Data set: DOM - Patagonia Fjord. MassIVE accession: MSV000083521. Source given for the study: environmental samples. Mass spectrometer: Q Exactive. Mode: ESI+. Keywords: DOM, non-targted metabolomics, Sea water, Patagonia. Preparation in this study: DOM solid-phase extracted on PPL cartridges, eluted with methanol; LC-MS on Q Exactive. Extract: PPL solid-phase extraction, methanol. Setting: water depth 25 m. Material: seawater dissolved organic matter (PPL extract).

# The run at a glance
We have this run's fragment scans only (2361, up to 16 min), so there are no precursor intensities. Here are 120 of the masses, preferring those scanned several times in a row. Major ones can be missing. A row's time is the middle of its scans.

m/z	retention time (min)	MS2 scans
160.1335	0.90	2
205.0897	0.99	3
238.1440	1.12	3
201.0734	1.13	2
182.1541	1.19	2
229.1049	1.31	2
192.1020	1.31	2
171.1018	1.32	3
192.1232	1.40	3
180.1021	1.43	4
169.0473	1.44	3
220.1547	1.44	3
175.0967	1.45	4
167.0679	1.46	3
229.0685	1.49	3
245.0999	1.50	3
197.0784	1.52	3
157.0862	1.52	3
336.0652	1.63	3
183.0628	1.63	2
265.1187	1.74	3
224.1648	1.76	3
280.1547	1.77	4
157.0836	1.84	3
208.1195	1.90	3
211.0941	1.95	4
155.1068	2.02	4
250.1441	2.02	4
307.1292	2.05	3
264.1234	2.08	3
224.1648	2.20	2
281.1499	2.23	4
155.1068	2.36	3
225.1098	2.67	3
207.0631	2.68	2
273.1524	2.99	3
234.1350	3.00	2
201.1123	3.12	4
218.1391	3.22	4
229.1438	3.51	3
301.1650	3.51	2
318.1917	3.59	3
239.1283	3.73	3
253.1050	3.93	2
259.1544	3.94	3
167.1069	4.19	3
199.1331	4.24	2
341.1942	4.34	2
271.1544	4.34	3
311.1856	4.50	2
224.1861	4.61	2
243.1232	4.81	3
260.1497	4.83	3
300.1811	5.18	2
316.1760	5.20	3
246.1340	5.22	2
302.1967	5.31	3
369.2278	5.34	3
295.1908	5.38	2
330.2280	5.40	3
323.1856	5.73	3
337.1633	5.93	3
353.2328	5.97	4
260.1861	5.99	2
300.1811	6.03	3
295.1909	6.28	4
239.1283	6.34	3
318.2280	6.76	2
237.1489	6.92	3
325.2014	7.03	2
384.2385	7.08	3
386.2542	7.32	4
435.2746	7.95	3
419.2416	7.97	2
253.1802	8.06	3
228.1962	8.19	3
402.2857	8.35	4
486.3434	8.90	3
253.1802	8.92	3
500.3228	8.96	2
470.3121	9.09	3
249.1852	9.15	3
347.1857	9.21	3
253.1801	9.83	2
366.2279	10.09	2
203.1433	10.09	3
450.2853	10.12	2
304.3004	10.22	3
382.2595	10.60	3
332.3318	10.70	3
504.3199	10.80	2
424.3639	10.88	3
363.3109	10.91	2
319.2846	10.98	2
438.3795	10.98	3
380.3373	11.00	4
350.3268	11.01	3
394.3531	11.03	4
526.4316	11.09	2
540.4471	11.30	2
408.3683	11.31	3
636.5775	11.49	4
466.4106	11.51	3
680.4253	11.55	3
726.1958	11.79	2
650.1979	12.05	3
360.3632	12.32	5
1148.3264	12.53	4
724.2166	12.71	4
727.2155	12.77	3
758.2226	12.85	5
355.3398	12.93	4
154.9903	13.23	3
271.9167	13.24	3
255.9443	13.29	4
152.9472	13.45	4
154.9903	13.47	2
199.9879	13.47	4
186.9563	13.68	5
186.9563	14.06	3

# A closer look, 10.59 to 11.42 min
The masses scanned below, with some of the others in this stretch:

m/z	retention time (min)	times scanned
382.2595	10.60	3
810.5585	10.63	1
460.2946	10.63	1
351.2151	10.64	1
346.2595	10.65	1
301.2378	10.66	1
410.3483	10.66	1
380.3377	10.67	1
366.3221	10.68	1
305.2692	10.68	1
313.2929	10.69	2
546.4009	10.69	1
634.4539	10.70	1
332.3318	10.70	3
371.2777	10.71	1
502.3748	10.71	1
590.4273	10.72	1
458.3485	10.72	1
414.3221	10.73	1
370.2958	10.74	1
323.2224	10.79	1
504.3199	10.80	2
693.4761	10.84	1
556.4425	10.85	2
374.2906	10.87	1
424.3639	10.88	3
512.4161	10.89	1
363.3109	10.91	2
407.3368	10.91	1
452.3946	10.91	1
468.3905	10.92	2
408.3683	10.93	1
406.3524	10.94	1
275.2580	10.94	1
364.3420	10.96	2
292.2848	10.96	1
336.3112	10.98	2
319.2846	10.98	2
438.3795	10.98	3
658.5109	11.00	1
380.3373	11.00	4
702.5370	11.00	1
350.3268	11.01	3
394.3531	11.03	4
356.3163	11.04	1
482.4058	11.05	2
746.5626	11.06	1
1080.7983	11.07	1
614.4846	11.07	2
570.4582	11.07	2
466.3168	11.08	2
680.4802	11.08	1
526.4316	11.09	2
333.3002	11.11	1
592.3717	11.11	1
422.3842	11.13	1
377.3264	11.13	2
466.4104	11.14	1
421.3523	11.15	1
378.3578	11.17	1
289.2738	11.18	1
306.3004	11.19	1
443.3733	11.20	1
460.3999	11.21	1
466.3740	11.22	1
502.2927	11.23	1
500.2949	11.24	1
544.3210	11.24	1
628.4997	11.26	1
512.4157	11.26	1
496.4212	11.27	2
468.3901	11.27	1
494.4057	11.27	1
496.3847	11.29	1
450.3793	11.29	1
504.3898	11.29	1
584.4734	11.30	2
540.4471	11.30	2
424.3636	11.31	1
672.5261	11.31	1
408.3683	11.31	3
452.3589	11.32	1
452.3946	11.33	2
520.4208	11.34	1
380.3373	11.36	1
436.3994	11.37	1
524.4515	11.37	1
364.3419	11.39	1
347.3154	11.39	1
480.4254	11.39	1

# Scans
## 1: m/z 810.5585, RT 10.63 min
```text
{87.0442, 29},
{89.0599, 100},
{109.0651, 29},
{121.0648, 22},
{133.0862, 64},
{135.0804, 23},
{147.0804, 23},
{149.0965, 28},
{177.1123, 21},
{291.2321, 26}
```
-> C41H80NO14+; most likely C41H76O14 as [M+NH4]+. No structure assigned. Estimated probability 0.75.
Candidates for C41H76O14 [M+NH4]+, with the chance of each:
38% CCCCCCCCCc1ccc(OCCOCCOCCOCCOCCOCCOCCOCCOCCOCCOCCOCCOCCO)cc1
62% other
Fragment ions:
m/z 291.2321 C19H31O2+
m/z 177.1123 C8H17O4+
m/z 147.0804 C10H11O+
m/z 121.0648 C8H9O+
m/z 109.0651 C7H9O+
m/z 89.0599 C4H9O2+
m/z 87.0442 C4H7O2+

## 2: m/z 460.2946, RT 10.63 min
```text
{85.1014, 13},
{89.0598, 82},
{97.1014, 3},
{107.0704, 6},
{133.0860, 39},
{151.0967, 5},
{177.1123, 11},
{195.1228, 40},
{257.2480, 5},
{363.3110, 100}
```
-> [M+NH4]+ of C20H42O8S; probably CCCCCCCCCCCCOCCOCCOCCOCCOS(=O)(=O)O or a near isomer. Estimated probability 0.75.
Fragment ions:
m/z 363.3110 C20H43O5+ (H3NO3S lost)
m/z 257.2480 C16H33O2+
m/z 195.1228 C8H19O5+
m/z 177.1123 C8H17O4+
m/z 151.0967 C6H15O4+
m/z 107.0704 C4H11O3+
m/z 89.0598 C4H9O2+
m/z 85.1014 C6H13+

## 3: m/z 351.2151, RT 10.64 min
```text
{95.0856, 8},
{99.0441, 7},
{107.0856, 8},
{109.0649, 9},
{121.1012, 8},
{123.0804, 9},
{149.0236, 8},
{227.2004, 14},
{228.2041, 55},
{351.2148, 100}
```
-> C18H32NaO5+; most likely C18H32O5 as [M+Na]+. No structure assigned. Another ion of the same compound would help confirm this. Estimated probability 0.82.
Fragment ions:
m/z 351.2148 C18H32NaO5+ (precursor)
m/z 227.2004 C14H27O2+
m/z 109.0649 C7H9O+
m/z 107.0856 C8H11+
m/z 99.0441 C5H7O2+
m/z 95.0856 C7H11+

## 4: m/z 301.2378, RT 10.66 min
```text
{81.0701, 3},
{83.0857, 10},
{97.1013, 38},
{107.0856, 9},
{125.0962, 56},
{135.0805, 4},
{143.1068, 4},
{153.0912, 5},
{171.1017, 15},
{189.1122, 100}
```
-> C17H33O4+; most likely C17H32O4 as [M+H]+. No structure assigned. Estimated probability 0.99. Likely class: Fatty Acyls.
Candidates for C17H32O4 [M+H]+, with the chance of each:
9% Dibutyl nonanedioate, CCCCOC(=O)CCCCCCCC(=O)OCCCC
4% bis(2-methylpropyl) nonanedioate, CC(C)COC(=O)CCCCCCCC(=O)OCC(C)C
87% other
Fragment ions:
m/z 189.1122 C9H17O4+
m/z 171.1017 C9H15O3+
m/z 153.0912 C9H13O2+
m/z 143.1068 C8H15O2+
m/z 125.0962 C8H13O+
m/z 107.0856 C8H11+
m/z 97.1013 C7H13+
m/z 83.0857 C6H11+

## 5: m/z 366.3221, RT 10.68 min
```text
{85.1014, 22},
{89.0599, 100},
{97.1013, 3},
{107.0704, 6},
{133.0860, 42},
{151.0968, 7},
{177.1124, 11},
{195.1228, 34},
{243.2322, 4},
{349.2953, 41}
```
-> C19H44NO5+; most likely C19H40O5 as [M+NH4]+. No structure assigned. Estimated probability 0.98. Likely class: Organooxygen compounds.
Candidates for C19H40O5 [M+NH4]+, with the chance of each:
49% 2-[2-[2-(2-undecoxyethoxy)ethoxy]ethoxy]ethanol, CCCCCCCCCCCOCCOCCOCCOCCO
51% other
Fragment ions:
m/z 349.2953 C19H41O5+ (NH3 lost)
m/z 195.1228 C8H19O5+
m/z 151.0968 C6H15O4+
m/z 107.0704 C4H11O3+
m/z 85.1014 C6H13+

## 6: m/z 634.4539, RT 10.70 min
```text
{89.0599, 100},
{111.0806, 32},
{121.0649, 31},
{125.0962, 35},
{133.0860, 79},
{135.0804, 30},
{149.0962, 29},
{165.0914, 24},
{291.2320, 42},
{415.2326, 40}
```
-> [M+NH4]+ of C33H60O10; probably Nonoxynol-9, CCCCCCCCCc1ccc(OCCOCCOCCOCCOCCOCCOCCOCCOCCO)cc1 or a near isomer. Estimated probability 0.90.
Fragment ions:
m/z 291.2320 C19H31O2+
m/z 165.0914 C10H13O2+
m/z 125.0962 C8H13O+
m/z 121.0649 C8H9O+
m/z 111.0806 C7H11O+
m/z 89.0599 C4H9O2+

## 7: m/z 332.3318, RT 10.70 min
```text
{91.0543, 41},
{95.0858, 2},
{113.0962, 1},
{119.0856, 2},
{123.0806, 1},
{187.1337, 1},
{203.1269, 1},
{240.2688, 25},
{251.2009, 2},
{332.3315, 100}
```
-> Benzyl-dimethyl-tetradecylammonium, CCCCCCCCCCCCCC[N+](C)(C)Cc1ccccc1 or a close isomer (C23H42N, [M]+). Estimated probability 0.96.
Fragment ions:
m/z 332.3315 C23H42N+ (precursor)
m/z 240.2688 C16H34N+ (C7H8 lost)
m/z 119.0856 C9H11+
m/z 95.0858 C7H11+
m/z 91.0543 C7H7+

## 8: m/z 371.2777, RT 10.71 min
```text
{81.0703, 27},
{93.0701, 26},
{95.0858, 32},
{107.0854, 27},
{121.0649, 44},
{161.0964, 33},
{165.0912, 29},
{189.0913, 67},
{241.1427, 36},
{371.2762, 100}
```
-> Appears at about the same time as scan 5, and the two masses fit one molecule, C19H40O5, as [M+NH4]+ there and [M+Na]+ here. The ion is then C19H40NaO5+.
Fragment ions:
m/z 371.2762 C19H40NaO5+ (precursor)
m/z 121.0649 C8H9O+
m/z 107.0854 C8H11+
m/z 95.0858 C7H11+
m/z 93.0701 C7H9+
m/z 81.0703 C6H9+

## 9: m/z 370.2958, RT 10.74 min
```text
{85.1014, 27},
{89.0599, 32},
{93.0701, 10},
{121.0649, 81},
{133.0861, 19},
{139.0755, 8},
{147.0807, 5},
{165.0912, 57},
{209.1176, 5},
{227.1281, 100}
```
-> C21H40NO4+; most likely C21H36O4 as [M+NH4]+. No structure assigned. Estimated probability 0.99. Likely class: Phenol ethers.
Candidates for C21H36O4 [M+NH4]+, with the chance of each:
29% CCCCCCC(C)(C)c1ccc(OCCOCCOCCO)cc1
71% other
Fragment ions:
m/z 227.1281 C12H19O4+
m/z 165.0912 C10H13O2+
m/z 147.0807 C10H11O+
m/z 139.0755 C8H11O2+
m/z 121.0649 C8H9O+
m/z 93.0701 C7H9+
m/z 85.1014 C6H13+

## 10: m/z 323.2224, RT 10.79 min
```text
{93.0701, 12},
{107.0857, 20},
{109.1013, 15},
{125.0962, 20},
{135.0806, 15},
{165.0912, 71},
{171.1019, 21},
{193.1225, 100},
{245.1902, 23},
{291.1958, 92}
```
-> C19H31O4+; most likely C19H30O4 as [M+H]+. No structure assigned. Estimated probability 0.97.
Fragment ions:
m/z 291.1958 C18H27O3+ (CH4O lost)
m/z 245.1902 C17H25O+ (C2H6O3 lost)
m/z 193.1225 C12H17O2+
m/z 171.1019 C9H15O3+
m/z 165.0912 C10H13O2+
m/z 125.0962 C8H13O+
m/z 109.1013 C8H13+
m/z 107.0857 C8H11+
m/z 93.0701 C7H9+

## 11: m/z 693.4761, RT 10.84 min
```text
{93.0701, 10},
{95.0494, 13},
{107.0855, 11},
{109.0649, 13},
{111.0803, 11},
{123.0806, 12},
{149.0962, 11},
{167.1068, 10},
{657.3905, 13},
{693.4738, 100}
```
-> C34H70NaO12+; most likely C34H70O12 as [M+Na]+. No structure assigned. Estimated probability 0.87. Likely class: Organooxygen compounds. Another ion of the same compound would help confirm this.
Fragment ions:
m/z 693.4738 C34H70NaO12+ (precursor)
m/z 167.1068 C10H15O2+
m/z 111.0803 C7H11O+
m/z 109.0649 C7H9O+
m/z 107.0855 C8H11+
m/z 95.0494 C6H7O+
m/z 93.0701 C7H9+

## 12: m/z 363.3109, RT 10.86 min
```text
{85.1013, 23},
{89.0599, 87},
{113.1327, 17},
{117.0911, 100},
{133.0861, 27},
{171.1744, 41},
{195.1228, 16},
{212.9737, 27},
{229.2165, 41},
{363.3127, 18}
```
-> C20H43O5+; most likely C20H42O5 as [M+H]+. No structure assigned. Estimated probability 0.96. Likely class: Organooxygen compounds.
Fragment ions:
m/z 363.3127 C20H43O5+ (precursor)
m/z 229.2165 C14H29O2+
m/z 195.1228 C8H19O5+
m/z 171.1744 C11H23O+
m/z 117.0911 C6H13O2+
m/z 113.1327 C8H17+
m/z 85.1013 C6H13+

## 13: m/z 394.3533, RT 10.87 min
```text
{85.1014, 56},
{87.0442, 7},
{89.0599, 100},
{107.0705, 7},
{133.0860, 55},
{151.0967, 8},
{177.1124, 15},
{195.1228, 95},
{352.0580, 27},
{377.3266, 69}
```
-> C21H48NO5+; most likely C21H44O5 as [M+NH4]+. No structure assigned. Estimated probability 0.98. Likely class: Organooxygen compounds.
Candidates for C21H44O5 [M+NH4]+, with the chance of each:
39% 2-[2-[2-(2-tridecoxyethoxy)ethoxy]ethoxy]ethanol, CCCCCCCCCCCCCOCCOCCOCCOCCO
11% 2-[2-[2-[2-(11-methyldodecoxy)ethoxy]ethoxy]ethoxy]ethanol, CC(C)CCCCCCCCCCOCCOCCOCCOCCO
3% CCCCCCCCCC(C)CCOCCOCCOCCOCCO (in silico)
47% other
Fragment ions:
m/z 377.3266 C21H45O5+ (NH3 lost)
m/z 195.1228 C8H19O5+
m/z 151.0967 C6H15O4+
m/z 107.0705 C4H11O3+
m/z 87.0442 C4H7O2+
m/z 85.1014 C6H13+

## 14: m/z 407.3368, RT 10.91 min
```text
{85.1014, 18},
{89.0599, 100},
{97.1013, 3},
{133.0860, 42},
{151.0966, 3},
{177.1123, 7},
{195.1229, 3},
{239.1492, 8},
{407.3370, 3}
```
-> [M+H]+ of Laureth-5 (C22H46O6); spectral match. C(CCCCCCC)CCCCOCCOCCOCCOCCOCCO The spectrum does not place double bonds or branches. Class: Organic oxygen compounds / Organooxygen compounds.
Fragment ions:
m/z 407.3370 C22H47O6+ (precursor)
m/z 239.1492 C10H23O6+
m/z 195.1229 C8H19O5+
m/z 151.0966 C6H15O4+
m/z 97.1013 C7H13+
m/z 85.1014 C6H13+

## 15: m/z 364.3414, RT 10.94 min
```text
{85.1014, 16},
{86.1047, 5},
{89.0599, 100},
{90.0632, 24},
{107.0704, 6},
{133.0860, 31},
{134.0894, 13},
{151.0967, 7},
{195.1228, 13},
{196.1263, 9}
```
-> [M+NH4]+ of C20H42O4; a weak lead is 2-[2-(2-tetradecoxyethoxy)ethoxy]ethanol, CCCCCCCCCCCCCCOCCOCCOCCO or something close to it. Estimated probability 0.51.
Fragment ions:
m/z 151.0967 C6H15O4+
m/z 107.0704 C4H11O3+
m/z 85.1014 C6H13+

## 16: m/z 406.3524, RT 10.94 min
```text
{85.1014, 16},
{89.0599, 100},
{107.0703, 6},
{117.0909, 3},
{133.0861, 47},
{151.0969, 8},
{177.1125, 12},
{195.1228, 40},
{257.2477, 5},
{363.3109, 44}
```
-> The ion is C22H48NO5+. Estimated probability 0.99. Likely class: Organooxygen compounds.
Fragment ions:
m/z 363.3109 C20H43O5+ (C2H5N lost)
m/z 257.2477 C16H33O2+
m/z 195.1228 C8H19O5+
m/z 151.0969 C6H15O4+
m/z 107.0703 C4H11O3+
m/z 85.1014 C6H13+

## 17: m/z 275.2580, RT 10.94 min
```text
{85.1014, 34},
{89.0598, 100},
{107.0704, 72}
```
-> [M+H]+ of C16H34O3; probably 2-(2-dodecoxyethoxy)ethanol, CCCCCCCCCCCCOCCOCCO or a near isomer. Estimated probability 0.76.
Fragment ions:
m/z 107.0704 C4H11O3+
m/z 85.1014 C6H13+

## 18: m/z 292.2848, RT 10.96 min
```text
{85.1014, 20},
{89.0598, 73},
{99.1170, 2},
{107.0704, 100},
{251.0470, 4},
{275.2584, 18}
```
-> Elutes with scan 17, and the two masses fit one molecule, C16H34O3, as [M+H]+ there and [M+NH4]+ here. The ion is then C16H38NO3+.
Candidates for C16H34O3 [M+NH4]+, with the chance of each:
53% 2-(2-dodecoxyethoxy)ethanol, CCCCCCCCCCCCOCCOCCO
4% 2-[2-(10-methylundecoxy)ethoxy]ethanol, CC(C)CCCCCCCCCOCCOCCO
3% 2-[2-(9-methylundecoxy)ethoxy]ethanol, CCC(C)CCCCCCCCOCCOCCO
40% other
Fragment ions:
m/z 275.2584 C16H35O3+ (NH3 lost)
m/z 107.0704 C4H11O3+
m/z 85.1014 C6H13+

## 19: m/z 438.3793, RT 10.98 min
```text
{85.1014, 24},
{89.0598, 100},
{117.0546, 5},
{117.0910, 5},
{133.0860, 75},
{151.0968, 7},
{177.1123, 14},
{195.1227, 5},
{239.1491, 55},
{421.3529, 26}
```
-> C23H52NO6+; most likely C23H48O6 as [M+NH4]+. No structure assigned. Estimated probability 0.98.
Fragment ions:
m/z 421.3529 C23H49O6+ (NH3 lost)
m/z 239.1491 C10H23O6+
m/z 195.1227 C8H19O5+
m/z 151.0968 C6H15O4+
m/z 117.0910 C6H13O2+
m/z 117.0546 C5H9O3+
m/z 85.1014 C6H13+

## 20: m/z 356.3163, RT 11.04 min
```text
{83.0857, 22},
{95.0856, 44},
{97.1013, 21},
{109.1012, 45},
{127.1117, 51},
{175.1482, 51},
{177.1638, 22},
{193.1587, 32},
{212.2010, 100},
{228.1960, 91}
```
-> The ion is C21H42NO3+. Estimated probability 0.94.
Fragment ions:
m/z 228.1960 C13H26NO2+
m/z 212.2010 C13H26NO+
m/z 193.1587 C13H21O+
m/z 177.1638 C13H21+
m/z 175.1482 C13H19+
m/z 127.1117 C8H15O+
m/z 109.1012 C8H13+
m/z 97.1013 C7H13+
m/z 95.0856 C7H11+
m/z 83.0857 C6H11+

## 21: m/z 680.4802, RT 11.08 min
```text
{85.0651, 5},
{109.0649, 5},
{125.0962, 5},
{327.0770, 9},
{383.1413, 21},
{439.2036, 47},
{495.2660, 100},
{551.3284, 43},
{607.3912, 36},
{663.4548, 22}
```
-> [M+NH4]+ of C42H63O4P; best candidate, uncertain: Tris(2,4-di-tert-butylphenyl)phosphate, CC(C)(C)c1ccc(OP(=O)(Oc2ccc(C(C)(C)C)cc2C(C)(C)C)Oc2ccc(C(C)(C)C)cc2C(C)(C)C)c(C(C)(C)C)c1. Estimated probability 0.54. Likely class: Organic phosphoric acids and derivatives.
Candidates for C42H63O4P [M+NH4]+, with the chance of each:
54% Tris(2,4-di-tert-butylphenyl)phosphate, CC(C)(C)c1ccc(OP(=O)(Oc2ccc(C(C)(C)C)cc2C(C)(C)C)Oc2ccc(C(C)(C)C)cc2C(C)(C)C)c(C(C)(C)C)c1
46% other
Fragment ions:
m/z 663.4548 C42H64O4P+ (NH3 lost)
m/z 607.3912 C38H56O4P+ (C4H11N lost)
m/z 551.3284 C34H48O4P+
m/z 495.2660 C30H40O4P+
m/z 439.2036 C26H32O4P+
m/z 383.1413 C22H24O4P+
m/z 125.0962 C8H13O+
m/z 109.0649 C7H9O+
m/z 85.0651 C5H9O+

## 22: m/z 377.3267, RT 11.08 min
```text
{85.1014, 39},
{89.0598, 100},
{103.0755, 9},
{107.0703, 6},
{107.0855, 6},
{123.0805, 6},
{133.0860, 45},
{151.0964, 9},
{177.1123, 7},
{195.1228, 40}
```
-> The ion is C21H45O5+. Estimated probability 1.00.
Fragment ions:
m/z 195.1228 C8H19O5+
m/z 151.0964 C6H15O4+
m/z 107.0855 C8H11+
m/z 107.0703 C4H11O3+
m/z 103.0755 C5H11O2+
m/z 85.1014 C6H13+

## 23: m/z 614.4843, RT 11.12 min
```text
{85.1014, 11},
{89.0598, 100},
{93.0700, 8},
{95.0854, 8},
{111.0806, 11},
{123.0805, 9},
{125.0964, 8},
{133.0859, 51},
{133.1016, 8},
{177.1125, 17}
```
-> Best ion formula, uncertain: C31H68NO10+. Estimated probability 0.66.
Candidates for C31H64O10 [M+NH4]+, with the chance of each:
18% CCCCCCCCCCCCCOCCOCCOCCOCCOCCOCCOCCOCCOCCO
82% other
Fragment ions:
m/z 177.1125 C8H17O4+
m/z 125.0964 C8H13O+
m/z 111.0806 C7H11O+
m/z 95.0854 C7H11+
m/z 93.0700 C7H9+
m/z 89.0598 C4H9O2+
m/z 85.1014 C6H13+

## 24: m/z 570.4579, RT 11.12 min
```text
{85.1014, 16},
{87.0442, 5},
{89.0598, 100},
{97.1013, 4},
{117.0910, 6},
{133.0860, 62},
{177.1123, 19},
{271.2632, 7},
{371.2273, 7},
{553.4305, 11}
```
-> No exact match. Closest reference: Polidocanol, CCCCCCCCCCCCOCCOCCOCCOCCOCCOCCOCCOCCOCCO ([M+NH4]+ 600.4681), shifted by -30.0106 (-CH2O). Ion C29H64NO9+, neutral C29H60O9. The formula is firmer than the structure.
Fragment ions:
m/z 553.4305 C29H61O9+ (NH3 lost)
m/z 371.2273 C16H35O9+
m/z 271.2632 C17H35O2+
m/z 177.1123 C8H17O4+
m/z 117.0910 C6H13O2+
m/z 97.1013 C7H13+
m/z 89.0598 C4H9O2+
m/z 87.0442 C4H7O2+
m/z 85.1014 C6H13+

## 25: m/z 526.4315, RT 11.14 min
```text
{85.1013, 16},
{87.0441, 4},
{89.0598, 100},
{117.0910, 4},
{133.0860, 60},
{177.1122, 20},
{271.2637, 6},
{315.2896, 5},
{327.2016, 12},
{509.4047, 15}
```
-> C27H60NO8+; most likely C27H56O8 as [M+NH4]+. No structure assigned. Estimated probability 0.96. Likely class: Organooxygen compounds.
Candidates for C27H56O8 [M+NH4]+, with the chance of each:
19% CCCCCCCCCCCCCOCCOCCOCCOCCOCCOCCOCCO
10% CCCCCCCCCCCC(C)OCCOCCOCCOCCOCCOCCOCCO (in silico)
71% other
Fragment ions:
m/z 509.4047 C27H57O8+ (NH3 lost)
m/z 327.2016 C14H31O8+
m/z 271.2637 C17H35O2+
m/z 117.0910 C6H13O2+
m/z 85.1013 C6H13+

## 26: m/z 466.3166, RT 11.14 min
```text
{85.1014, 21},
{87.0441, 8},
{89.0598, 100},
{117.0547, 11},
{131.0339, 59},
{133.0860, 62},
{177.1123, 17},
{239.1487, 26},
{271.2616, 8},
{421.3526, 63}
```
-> Best ion formula, uncertain: C26H44NO6+. Estimated probability 0.67.
Fragment ions:
m/z 239.1487 C10H23O6+
m/z 131.0339 C5H7O4+
m/z 117.0547 C5H9O3+
m/z 87.0441 C4H7O2+
m/z 85.1014 C6H13+

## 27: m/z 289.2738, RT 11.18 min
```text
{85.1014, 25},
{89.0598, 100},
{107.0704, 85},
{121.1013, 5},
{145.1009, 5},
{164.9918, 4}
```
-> C17H37O3+; most likely C17H36O3 as [M+H]+. No structure assigned. Estimated probability 0.97.
Fragment ions:
m/z 107.0704 C4H11O3+
m/z 85.1014 C6H13+

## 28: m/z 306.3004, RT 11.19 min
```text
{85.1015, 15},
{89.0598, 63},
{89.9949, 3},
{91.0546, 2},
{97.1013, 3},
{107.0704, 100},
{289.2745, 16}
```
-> Comes out with scan 27, and the two masses fit one molecule, C17H36O3, as [M+H]+ there and [M+NH4]+ here. The ion is then C17H40NO3+.
Candidates for C17H36O3 [M+NH4]+, with the chance of each:
16% 2-(2-tridecoxyethoxy)ethanol, CCCCCCCCCCCCCOCCOCCO
8% 2-[2-(11-methyldodecoxy)ethoxy]ethanol, CC(C)CCCCCCCCCCOCCOCCO
3% CCC(C)CCCCCCCCCOCCOCCO (in silico)
73% other
Fragment ions:
m/z 289.2745 C17H37O3+ (NH3 lost)
m/z 107.0704 C4H11O3+
m/z 85.1015 C6H13+

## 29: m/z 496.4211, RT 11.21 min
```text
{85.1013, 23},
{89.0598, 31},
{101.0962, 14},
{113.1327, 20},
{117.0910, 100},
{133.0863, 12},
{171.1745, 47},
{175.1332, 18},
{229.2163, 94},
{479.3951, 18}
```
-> C26H58NO7+; most likely C26H54O7 as [M+NH4]+. No structure assigned. Estimated probability 0.92. Likely class: Organooxygen compounds.
Candidates for C26H54O7 [M+NH4]+, with the chance of each:
14% CCCCCCCCOCC(C)OCC(C)OCC(C)OCC(C)OCC(C)OCC(C)O (in silico)
7% CCCCCCCCOC(C)COC(C)COC(C)COC(C)COC(C)COC(C)CO
79% other
Fragment ions:
m/z 479.3951 C26H55O7+ (NH3 lost)
m/z 229.2163 C14H29O2+
m/z 175.1332 C9H19O3+
m/z 171.1745 C11H23O+
m/z 117.0910 C6H13O2+
m/z 113.1327 C8H17+
m/z 101.0962 C6H13O+
m/z 85.1013 C6H13+

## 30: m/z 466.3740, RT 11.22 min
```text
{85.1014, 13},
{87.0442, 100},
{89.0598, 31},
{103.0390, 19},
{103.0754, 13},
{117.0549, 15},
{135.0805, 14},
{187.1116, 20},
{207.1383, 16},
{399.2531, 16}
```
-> C24H52NO7+; most likely C24H48O7 as [M+NH4]+. No structure assigned. Estimated probability 0.96.
Candidates for C24H48O7 [M+NH4]+, with the chance of each:
10% CCCCCCCCCCCCOCCOCCOCCOCCOCCC(=O)OC
5% CCCCCCCCCCCCOCCOCCOCCOCCOCCOC(C)=O
85% other
Fragment ions:
m/z 207.1383 C13H19O2+
m/z 187.1116 C13H15O+
m/z 117.0549 C5H9O3+
m/z 103.0754 C5H11O2+
m/z 103.0390 C4H7O3+
m/z 87.0442 C4H7O2+
m/z 85.1014 C6H13+

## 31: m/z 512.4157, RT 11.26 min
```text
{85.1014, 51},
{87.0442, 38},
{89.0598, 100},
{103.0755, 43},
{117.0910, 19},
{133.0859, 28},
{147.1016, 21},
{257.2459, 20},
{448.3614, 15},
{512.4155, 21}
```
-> Best ion formula, uncertain: C26H58NO8+. Another ion of the same compound would help confirm this. Estimated probability 0.76.
Fragment ions:
m/z 512.4155 C26H58NO8+ (precursor)
m/z 147.1016 C7H15O3+
m/z 117.0910 C6H13O2+
m/z 103.0755 C5H11O2+
m/z 89.0598 C4H9O2+
m/z 87.0442 C4H7O2+
m/z 85.1014 C6H13+

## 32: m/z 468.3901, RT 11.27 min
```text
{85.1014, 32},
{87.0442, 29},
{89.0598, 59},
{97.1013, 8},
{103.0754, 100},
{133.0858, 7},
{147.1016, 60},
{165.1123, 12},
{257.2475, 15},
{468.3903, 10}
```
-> C24H54NO7+; most likely C24H50O7 as [M+NH4]+. No structure assigned. Estimated probability 0.91.
Fragment ions:
m/z 468.3903 C24H54NO7+ (precursor)
m/z 257.2475 C16H33O2+
m/z 165.1123 C7H17O4+
m/z 147.1016 C7H15O3+
m/z 103.0754 C5H11O2+
m/z 97.1013 C7H13+
m/z 87.0442 C4H7O2+
m/z 85.1014 C6H13+

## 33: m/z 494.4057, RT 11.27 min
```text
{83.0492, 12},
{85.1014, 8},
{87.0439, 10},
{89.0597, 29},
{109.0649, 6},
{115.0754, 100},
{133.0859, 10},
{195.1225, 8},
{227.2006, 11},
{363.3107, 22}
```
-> C26H56NO7+; most likely C26H52O7 as [M+NH4]+. No structure assigned. Estimated probability 0.85.
Fragment ions:
m/z 363.3107 C20H43O5+
m/z 227.2006 C14H27O2+
m/z 195.1225 C8H19O5+
m/z 115.0754 C6H11O2+
m/z 109.0649 C7H9O+
m/z 87.0439 C4H7O2+
m/z 85.1014 C6H13+
m/z 83.0492 C5H7O+

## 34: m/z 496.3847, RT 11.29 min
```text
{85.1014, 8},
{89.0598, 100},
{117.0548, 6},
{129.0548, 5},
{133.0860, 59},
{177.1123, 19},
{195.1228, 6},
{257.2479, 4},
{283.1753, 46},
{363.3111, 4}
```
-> C25H54NO8+; most likely C25H50O8 as [M+NH4]+. No structure assigned. Estimated probability 0.74. Likely class: Carboxylic acids and derivatives.
Candidates for C25H50O8 [M+NH4]+, with the chance of each:
16% CCCCCCCCCCCCOCCOCCOCCOCCOCCOCCOC=O (in silico)
84% other
Fragment ions:
m/z 283.1753 C12H27O7+
m/z 257.2479 C16H33O2+
m/z 195.1228 C8H19O5+
m/z 177.1123 C8H17O4+
m/z 129.0548 C6H9O3+
m/z 117.0548 C5H9O3+
m/z 89.0598 C4H9O2+
m/z 85.1014 C6H13+

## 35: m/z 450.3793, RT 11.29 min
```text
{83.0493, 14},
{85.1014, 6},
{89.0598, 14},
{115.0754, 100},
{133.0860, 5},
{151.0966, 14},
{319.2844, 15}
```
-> C24H52NO6+; most likely C24H48O6 as [M+NH4]+. No structure assigned. Estimated probability 0.86.
Fragment ions:
m/z 319.2844 C18H39O4+
m/z 151.0966 C6H15O4+
m/z 115.0754 C6H11O2+
m/z 85.1014 C6H13+
m/z 83.0493 C5H7O+

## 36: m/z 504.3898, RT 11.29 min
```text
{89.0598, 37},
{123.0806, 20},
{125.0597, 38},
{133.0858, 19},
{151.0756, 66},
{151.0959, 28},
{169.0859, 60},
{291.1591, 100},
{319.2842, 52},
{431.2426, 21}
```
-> Formula candidates: C27H54NO7+ 0.46. Small ions: 169.0859 C9H13O3+, 151.0756 C9H11O2+, 125.0597 C7H9O2+, 89.0598 C4H9O2+.

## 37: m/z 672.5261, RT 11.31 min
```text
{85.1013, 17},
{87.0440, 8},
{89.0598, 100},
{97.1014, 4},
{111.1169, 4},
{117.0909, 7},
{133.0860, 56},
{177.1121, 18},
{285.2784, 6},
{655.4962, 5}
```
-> C34H74NO11+; most likely C34H70O11 as [M+NH4]+. No structure assigned. Estimated probability 0.97.
Candidates for C34H70O11 [M+NH4]+, with the chance of each:
50% CCCCCCCCCCCCCCOCCOCCOCCOCCOCCOCCOCCOCCOCCOCCO
50% other
Fragment ions:
m/z 285.2784 C18H37O2+
m/z 177.1121 C8H17O4+
m/z 117.0909 C6H13O2+
m/z 111.1169 C8H15+
m/z 97.1014 C7H13+
m/z 89.0598 C4H9O2+
m/z 87.0440 C4H7O2+
m/z 85.1013 C6H13+

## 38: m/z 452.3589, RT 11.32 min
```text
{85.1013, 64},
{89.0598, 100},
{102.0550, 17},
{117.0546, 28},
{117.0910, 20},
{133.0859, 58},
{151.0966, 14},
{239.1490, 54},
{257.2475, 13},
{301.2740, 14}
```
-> C23H50NO7+; most likely C23H46O7 as [M+NH4]+. No structure assigned. Estimated probability 0.73. Likely class: Carboxylic acids and derivatives.
Fragment ions:
m/z 301.2740 C18H37O3+
m/z 257.2475 C16H33O2+
m/z 239.1490 C10H23O6+
m/z 151.0966 C6H15O4+
m/z 117.0910 C6H13O2+
m/z 117.0546 C5H9O3+
m/z 89.0598 C4H9O2+
m/z 85.1013 C6H13+

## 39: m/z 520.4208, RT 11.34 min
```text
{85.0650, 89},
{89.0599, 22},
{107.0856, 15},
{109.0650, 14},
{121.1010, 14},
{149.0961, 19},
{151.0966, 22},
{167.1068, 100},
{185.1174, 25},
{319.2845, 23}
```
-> Formula candidates: C28H58NO7+ 0.75. The first would be C28H54O7 as [M+NH4]+. If C28H58NO7+: assigned product ions: 319.2845 C18H39O4+, 185.1174 C10H17O3+, 167.1068 C10H15O2+, 151.0966 C6H15O4+, 109.0650 C7H9O+, 107.0856 C8H11+, 85.0650 C5H9O+.

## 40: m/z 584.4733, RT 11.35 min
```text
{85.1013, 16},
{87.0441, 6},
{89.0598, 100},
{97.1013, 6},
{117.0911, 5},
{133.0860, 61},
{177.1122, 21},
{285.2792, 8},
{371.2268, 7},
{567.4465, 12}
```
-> [M+NH4]+ of C30H62O9; a weak lead is CCCCCCCCCCCCCCOCCOCCOCCOCCOCCOCCOCCOCCO or something close to it. Estimated probability 0.65. Likely class: Organooxygen compounds.
Fragment ions:
m/z 567.4465 C30H63O9+ (NH3 lost)
m/z 371.2268 C16H35O9+
m/z 285.2792 C18H37O2+
m/z 177.1122 C8H17O4+
m/z 117.0911 C6H13O2+
m/z 97.1013 C7H13+
m/z 89.0598 C4H9O2+
m/z 87.0441 C4H7O2+
m/z 85.1013 C6H13+

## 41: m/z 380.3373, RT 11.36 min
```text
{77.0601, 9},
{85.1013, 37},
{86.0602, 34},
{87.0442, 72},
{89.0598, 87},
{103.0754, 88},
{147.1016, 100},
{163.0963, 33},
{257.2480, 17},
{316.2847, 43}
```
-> The ion is C20H46NO5+. Estimated probability 0.98. Likely class: Organooxygen compounds.
Fragment ions:
m/z 316.2847 C18H38NO3+
m/z 163.0963 C7H15O4+
m/z 147.1016 C7H15O3+
m/z 103.0754 C5H11O2+
m/z 87.0442 C4H7O2+
m/z 85.1013 C6H13+
m/z 77.0601 C3H9O2+

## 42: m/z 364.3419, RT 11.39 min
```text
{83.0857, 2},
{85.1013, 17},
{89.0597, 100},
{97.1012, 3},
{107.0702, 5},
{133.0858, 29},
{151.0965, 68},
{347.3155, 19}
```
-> [M+NH4]+ of C20H42O4; a weak lead is 2-[2-(2-tetradecoxyethoxy)ethoxy]ethanol, CCCCCCCCCCCCCCOCCOCCOCCO or something close to it. Estimated probability 0.61. Likely class: Organooxygen compounds.
Fragment ions:
m/z 347.3155 C20H43O4+ (NH3 lost)
m/z 151.0965 C6H15O4+
m/z 107.0702 C4H11O3+
m/z 85.1013 C6H13+

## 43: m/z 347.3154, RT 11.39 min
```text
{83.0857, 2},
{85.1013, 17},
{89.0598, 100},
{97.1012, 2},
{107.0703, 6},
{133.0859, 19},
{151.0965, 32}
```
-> Elutes with scan 42, and together they fit one molecule, C20H42O4, as [M+NH4]+ there and [M+H]+ here. So this ion is probably C20H43O4+.
Fragment ions:
m/z 151.0965 C6H15O4+
m/z 107.0703 C4H11O3+
m/z 85.1013 C6H13+

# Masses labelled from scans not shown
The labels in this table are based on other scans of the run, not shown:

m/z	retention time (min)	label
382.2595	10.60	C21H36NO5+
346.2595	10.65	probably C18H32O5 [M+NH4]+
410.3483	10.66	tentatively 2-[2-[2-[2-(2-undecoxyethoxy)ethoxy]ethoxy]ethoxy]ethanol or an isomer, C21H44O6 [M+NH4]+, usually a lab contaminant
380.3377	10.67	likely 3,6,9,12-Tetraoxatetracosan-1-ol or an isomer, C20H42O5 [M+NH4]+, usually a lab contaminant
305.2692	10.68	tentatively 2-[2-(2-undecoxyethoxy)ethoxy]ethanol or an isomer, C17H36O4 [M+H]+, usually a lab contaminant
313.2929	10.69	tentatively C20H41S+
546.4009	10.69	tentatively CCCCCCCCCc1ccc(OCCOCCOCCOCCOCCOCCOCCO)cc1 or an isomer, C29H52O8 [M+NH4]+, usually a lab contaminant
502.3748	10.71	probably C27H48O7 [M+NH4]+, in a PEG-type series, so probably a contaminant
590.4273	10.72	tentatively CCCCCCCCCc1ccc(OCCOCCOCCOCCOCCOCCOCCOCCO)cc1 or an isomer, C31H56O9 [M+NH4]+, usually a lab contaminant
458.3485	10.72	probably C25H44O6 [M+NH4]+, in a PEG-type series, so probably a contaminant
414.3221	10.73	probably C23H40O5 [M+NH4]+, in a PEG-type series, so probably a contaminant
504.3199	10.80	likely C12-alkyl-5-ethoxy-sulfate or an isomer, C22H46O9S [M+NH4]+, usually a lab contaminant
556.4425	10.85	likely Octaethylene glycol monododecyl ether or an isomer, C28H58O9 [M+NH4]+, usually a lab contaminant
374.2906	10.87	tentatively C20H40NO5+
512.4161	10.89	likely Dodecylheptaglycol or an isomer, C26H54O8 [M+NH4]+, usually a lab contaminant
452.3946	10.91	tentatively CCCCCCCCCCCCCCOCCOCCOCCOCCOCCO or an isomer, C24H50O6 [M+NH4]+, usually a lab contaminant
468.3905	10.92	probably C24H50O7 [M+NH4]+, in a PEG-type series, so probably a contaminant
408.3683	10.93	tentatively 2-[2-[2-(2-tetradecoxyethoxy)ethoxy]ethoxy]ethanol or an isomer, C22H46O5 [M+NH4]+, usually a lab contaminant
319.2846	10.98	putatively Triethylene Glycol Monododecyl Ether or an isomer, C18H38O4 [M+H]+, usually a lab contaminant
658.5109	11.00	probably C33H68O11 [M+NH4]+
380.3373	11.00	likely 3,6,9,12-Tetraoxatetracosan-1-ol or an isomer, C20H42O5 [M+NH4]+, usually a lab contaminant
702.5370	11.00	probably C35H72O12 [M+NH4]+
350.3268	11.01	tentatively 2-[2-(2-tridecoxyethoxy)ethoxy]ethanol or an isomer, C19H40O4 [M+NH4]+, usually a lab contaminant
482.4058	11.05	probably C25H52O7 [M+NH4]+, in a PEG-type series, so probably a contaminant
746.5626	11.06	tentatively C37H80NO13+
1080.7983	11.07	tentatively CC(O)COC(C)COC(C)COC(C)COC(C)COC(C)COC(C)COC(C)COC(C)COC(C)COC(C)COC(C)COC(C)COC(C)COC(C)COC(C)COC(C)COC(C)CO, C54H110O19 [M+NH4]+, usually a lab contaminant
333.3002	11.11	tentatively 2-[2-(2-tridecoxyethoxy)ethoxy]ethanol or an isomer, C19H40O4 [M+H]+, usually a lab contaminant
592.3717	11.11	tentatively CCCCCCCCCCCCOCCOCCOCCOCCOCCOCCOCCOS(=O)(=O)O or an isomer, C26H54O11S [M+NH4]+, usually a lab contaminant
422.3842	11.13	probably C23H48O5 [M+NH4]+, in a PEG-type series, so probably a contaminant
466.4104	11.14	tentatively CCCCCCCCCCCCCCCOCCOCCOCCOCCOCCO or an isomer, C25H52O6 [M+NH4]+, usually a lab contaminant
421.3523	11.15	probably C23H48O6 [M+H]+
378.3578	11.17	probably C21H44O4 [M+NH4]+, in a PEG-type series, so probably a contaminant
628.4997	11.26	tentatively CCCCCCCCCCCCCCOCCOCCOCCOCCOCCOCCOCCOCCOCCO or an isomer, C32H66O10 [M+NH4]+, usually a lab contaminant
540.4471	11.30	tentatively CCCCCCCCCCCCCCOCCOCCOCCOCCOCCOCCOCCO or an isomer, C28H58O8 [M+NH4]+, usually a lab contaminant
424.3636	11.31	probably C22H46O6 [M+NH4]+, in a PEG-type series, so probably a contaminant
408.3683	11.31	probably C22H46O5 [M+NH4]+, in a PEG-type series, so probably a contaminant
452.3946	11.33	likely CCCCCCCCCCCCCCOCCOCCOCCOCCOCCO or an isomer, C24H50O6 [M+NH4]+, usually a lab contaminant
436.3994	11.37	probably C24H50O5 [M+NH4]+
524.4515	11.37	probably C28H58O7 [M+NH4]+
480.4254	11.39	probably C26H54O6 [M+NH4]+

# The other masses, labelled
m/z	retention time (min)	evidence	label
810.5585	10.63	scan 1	probably C41H76O14 [M+NH4]+
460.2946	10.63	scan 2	likely CCCCCCCCCCCCOCCOCCOCCOCCOS(=O)(=O)O or an isomer, C20H42O8S [M+NH4]+, usually a lab contaminant
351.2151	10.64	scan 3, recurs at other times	probably C18H32O5 [M+Na]+ (perhaps background, or a peak's tail)
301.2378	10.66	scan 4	probably C17H32O4 [M+H]+
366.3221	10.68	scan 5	probably C19H40O5 [M+NH4]+
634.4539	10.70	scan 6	likely Nonoxynol-9 or an isomer, C33H60O10 [M+NH4]+, usually a lab contaminant
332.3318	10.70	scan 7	Benzyl-dimethyl-tetradecylammonium or an isomer, C23H42N [M]+, usually a lab contaminant
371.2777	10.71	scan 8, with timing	probably [M+Na]+ of the molecule that gives 366.3221 (C19H40O5)
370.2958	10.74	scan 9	probably C21H36O4 [M+NH4]+, in a PEG-type series, so probably a contaminant
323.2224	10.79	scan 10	probably C19H30O4 [M+H]+
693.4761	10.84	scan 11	probably C34H70O12 [M+Na]+
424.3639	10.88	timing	probably [M+NH4]+ of the molecule that gives 407.3368 (putatively Laureth-5 or an isomer), usually a lab contaminant
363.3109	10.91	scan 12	probably C20H42O5 [M+H]+
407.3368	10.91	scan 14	putatively Laureth-5 or an isomer, C22H46O6 [M+H]+, usually a lab contaminant
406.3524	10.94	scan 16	C22H48NO5+
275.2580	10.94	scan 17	likely 2-(2-dodecoxyethoxy)ethanol or an isomer, C16H34O3 [M+H]+, usually a lab contaminant
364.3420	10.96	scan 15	tentatively 2-[2-(2-tetradecoxyethoxy)ethoxy]ethanol or an isomer, C20H42O4 [M+NH4]+, usually a lab contaminant
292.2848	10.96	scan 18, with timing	probably [M+NH4]+ of the molecule that gives 275.2580 (likely 2-(2-dodecoxyethoxy)ethanol or an isomer), usually a lab contaminant
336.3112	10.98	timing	probably [M+NH4]+ of the molecule that gives 319.2846 (putatively Triethylene Glycol Monododecyl Ether or an isomer), usually a lab contaminant
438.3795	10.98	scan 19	probably C23H48O6 [M+NH4]+, in a PEG-type series, so probably a contaminant
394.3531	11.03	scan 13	probably C21H44O5 [M+NH4]+, in a PEG-type series, so probably a contaminant
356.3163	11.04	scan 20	C21H42NO3+
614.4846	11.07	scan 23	tentatively C31H68NO10+
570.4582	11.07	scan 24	probably C29H60O9 [M+NH4]+, in a PEG-type series, so probably a contaminant
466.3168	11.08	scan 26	tentatively C26H44NO6+
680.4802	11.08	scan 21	tentatively Tris(2,4-di-tert-butylphenyl)phosphate, C42H63O4P [M+NH4]+, usually a lab contaminant
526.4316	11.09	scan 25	probably C27H56O8 [M+NH4]+, in a PEG-type series, so probably a contaminant
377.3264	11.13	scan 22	C21H45O5+
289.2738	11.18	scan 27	probably C17H36O3 [M+H]+
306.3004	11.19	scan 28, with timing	probably [M+NH4]+ of the molecule that gives 289.2738 (C17H36O3)
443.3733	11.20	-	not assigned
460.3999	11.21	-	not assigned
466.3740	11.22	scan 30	probably C24H48O7 [M+NH4]+
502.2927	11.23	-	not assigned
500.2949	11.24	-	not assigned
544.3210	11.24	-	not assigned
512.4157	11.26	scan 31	tentatively C26H58NO8+, in a PEG-type series, so probably a contaminant
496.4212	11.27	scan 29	probably C26H54O7 [M+NH4]+, in a PEG-type series, so probably a contaminant
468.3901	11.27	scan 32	probably C24H50O7 [M+NH4]+, in a PEG-type series, so probably a contaminant
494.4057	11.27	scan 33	probably C26H52O7 [M+NH4]+
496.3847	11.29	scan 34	probably C25H50O8 [M+NH4]+
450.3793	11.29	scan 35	probably C24H48O6 [M+NH4]+
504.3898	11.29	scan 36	not assigned
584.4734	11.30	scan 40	tentatively CCCCCCCCCCCCCCOCCOCCOCCOCCOCCOCCOCCOCCO or an isomer, C30H62O9 [M+NH4]+, usually a lab contaminant
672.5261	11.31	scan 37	probably C34H70O11 [M+NH4]+, in a PEG-type series, so probably a contaminant
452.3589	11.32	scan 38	probably C23H46O7 [M+NH4]+
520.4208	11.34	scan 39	not assigned
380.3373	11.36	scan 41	C20H46NO5+, in a PEG-type series, so probably a contaminant
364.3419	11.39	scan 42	tentatively 2-[2-(2-tetradecoxyethoxy)ethoxy]ethanol or an isomer, C20H42O4 [M+NH4]+, usually a lab contaminant
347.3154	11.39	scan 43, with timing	probably [M+H]+ of the molecule that gives 364.3419 (tentatively 2-[2-(2-tetradecoxyethoxy)ethoxy]ethanol or an isomer), usually a lab contaminant

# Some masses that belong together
- At 10.68 min, 2 masses probably come from one molecule, C19H40O5: 366.3221 [M+NH4]+ and 371.2777 [M+Na]+.
- At 10.91 min, 2 masses probably come from one molecule, putatively Laureth-5 or an isomer (C22H46O6), usually a lab contaminant: 407.3368 [M+H]+ and 424.3639 [M+NH4]+.
- At 10.94 min, 2 masses probably come from one molecule, likely 2-(2-dodecoxyethoxy)ethanol or an isomer (C16H34O3), usually a lab contaminant: 275.2580 [M+H]+ and 292.2848 [M+NH4]+.
- At 10.98 min, 2 masses probably come from one molecule, putatively Triethylene Glycol Monododecyl Ether or an isomer (C18H38O4), usually a lab contaminant: 319.2846 [M+H]+ and 336.3112 [M+NH4]+.
- At 11.18 min, 2 masses probably come from one molecule, C17H36O3: 289.2738 [M+H]+ and 306.3004 [M+NH4]+.
- At 11.39 min, 2 masses probably come from one molecule, tentatively 2-[2-(2-tetradecoxyethoxy)ethoxy]ethanol or an isomer (C20H42O4), usually a lab contaminant: 364.3419 [M+NH4]+ and 347.3154 [M+H]+.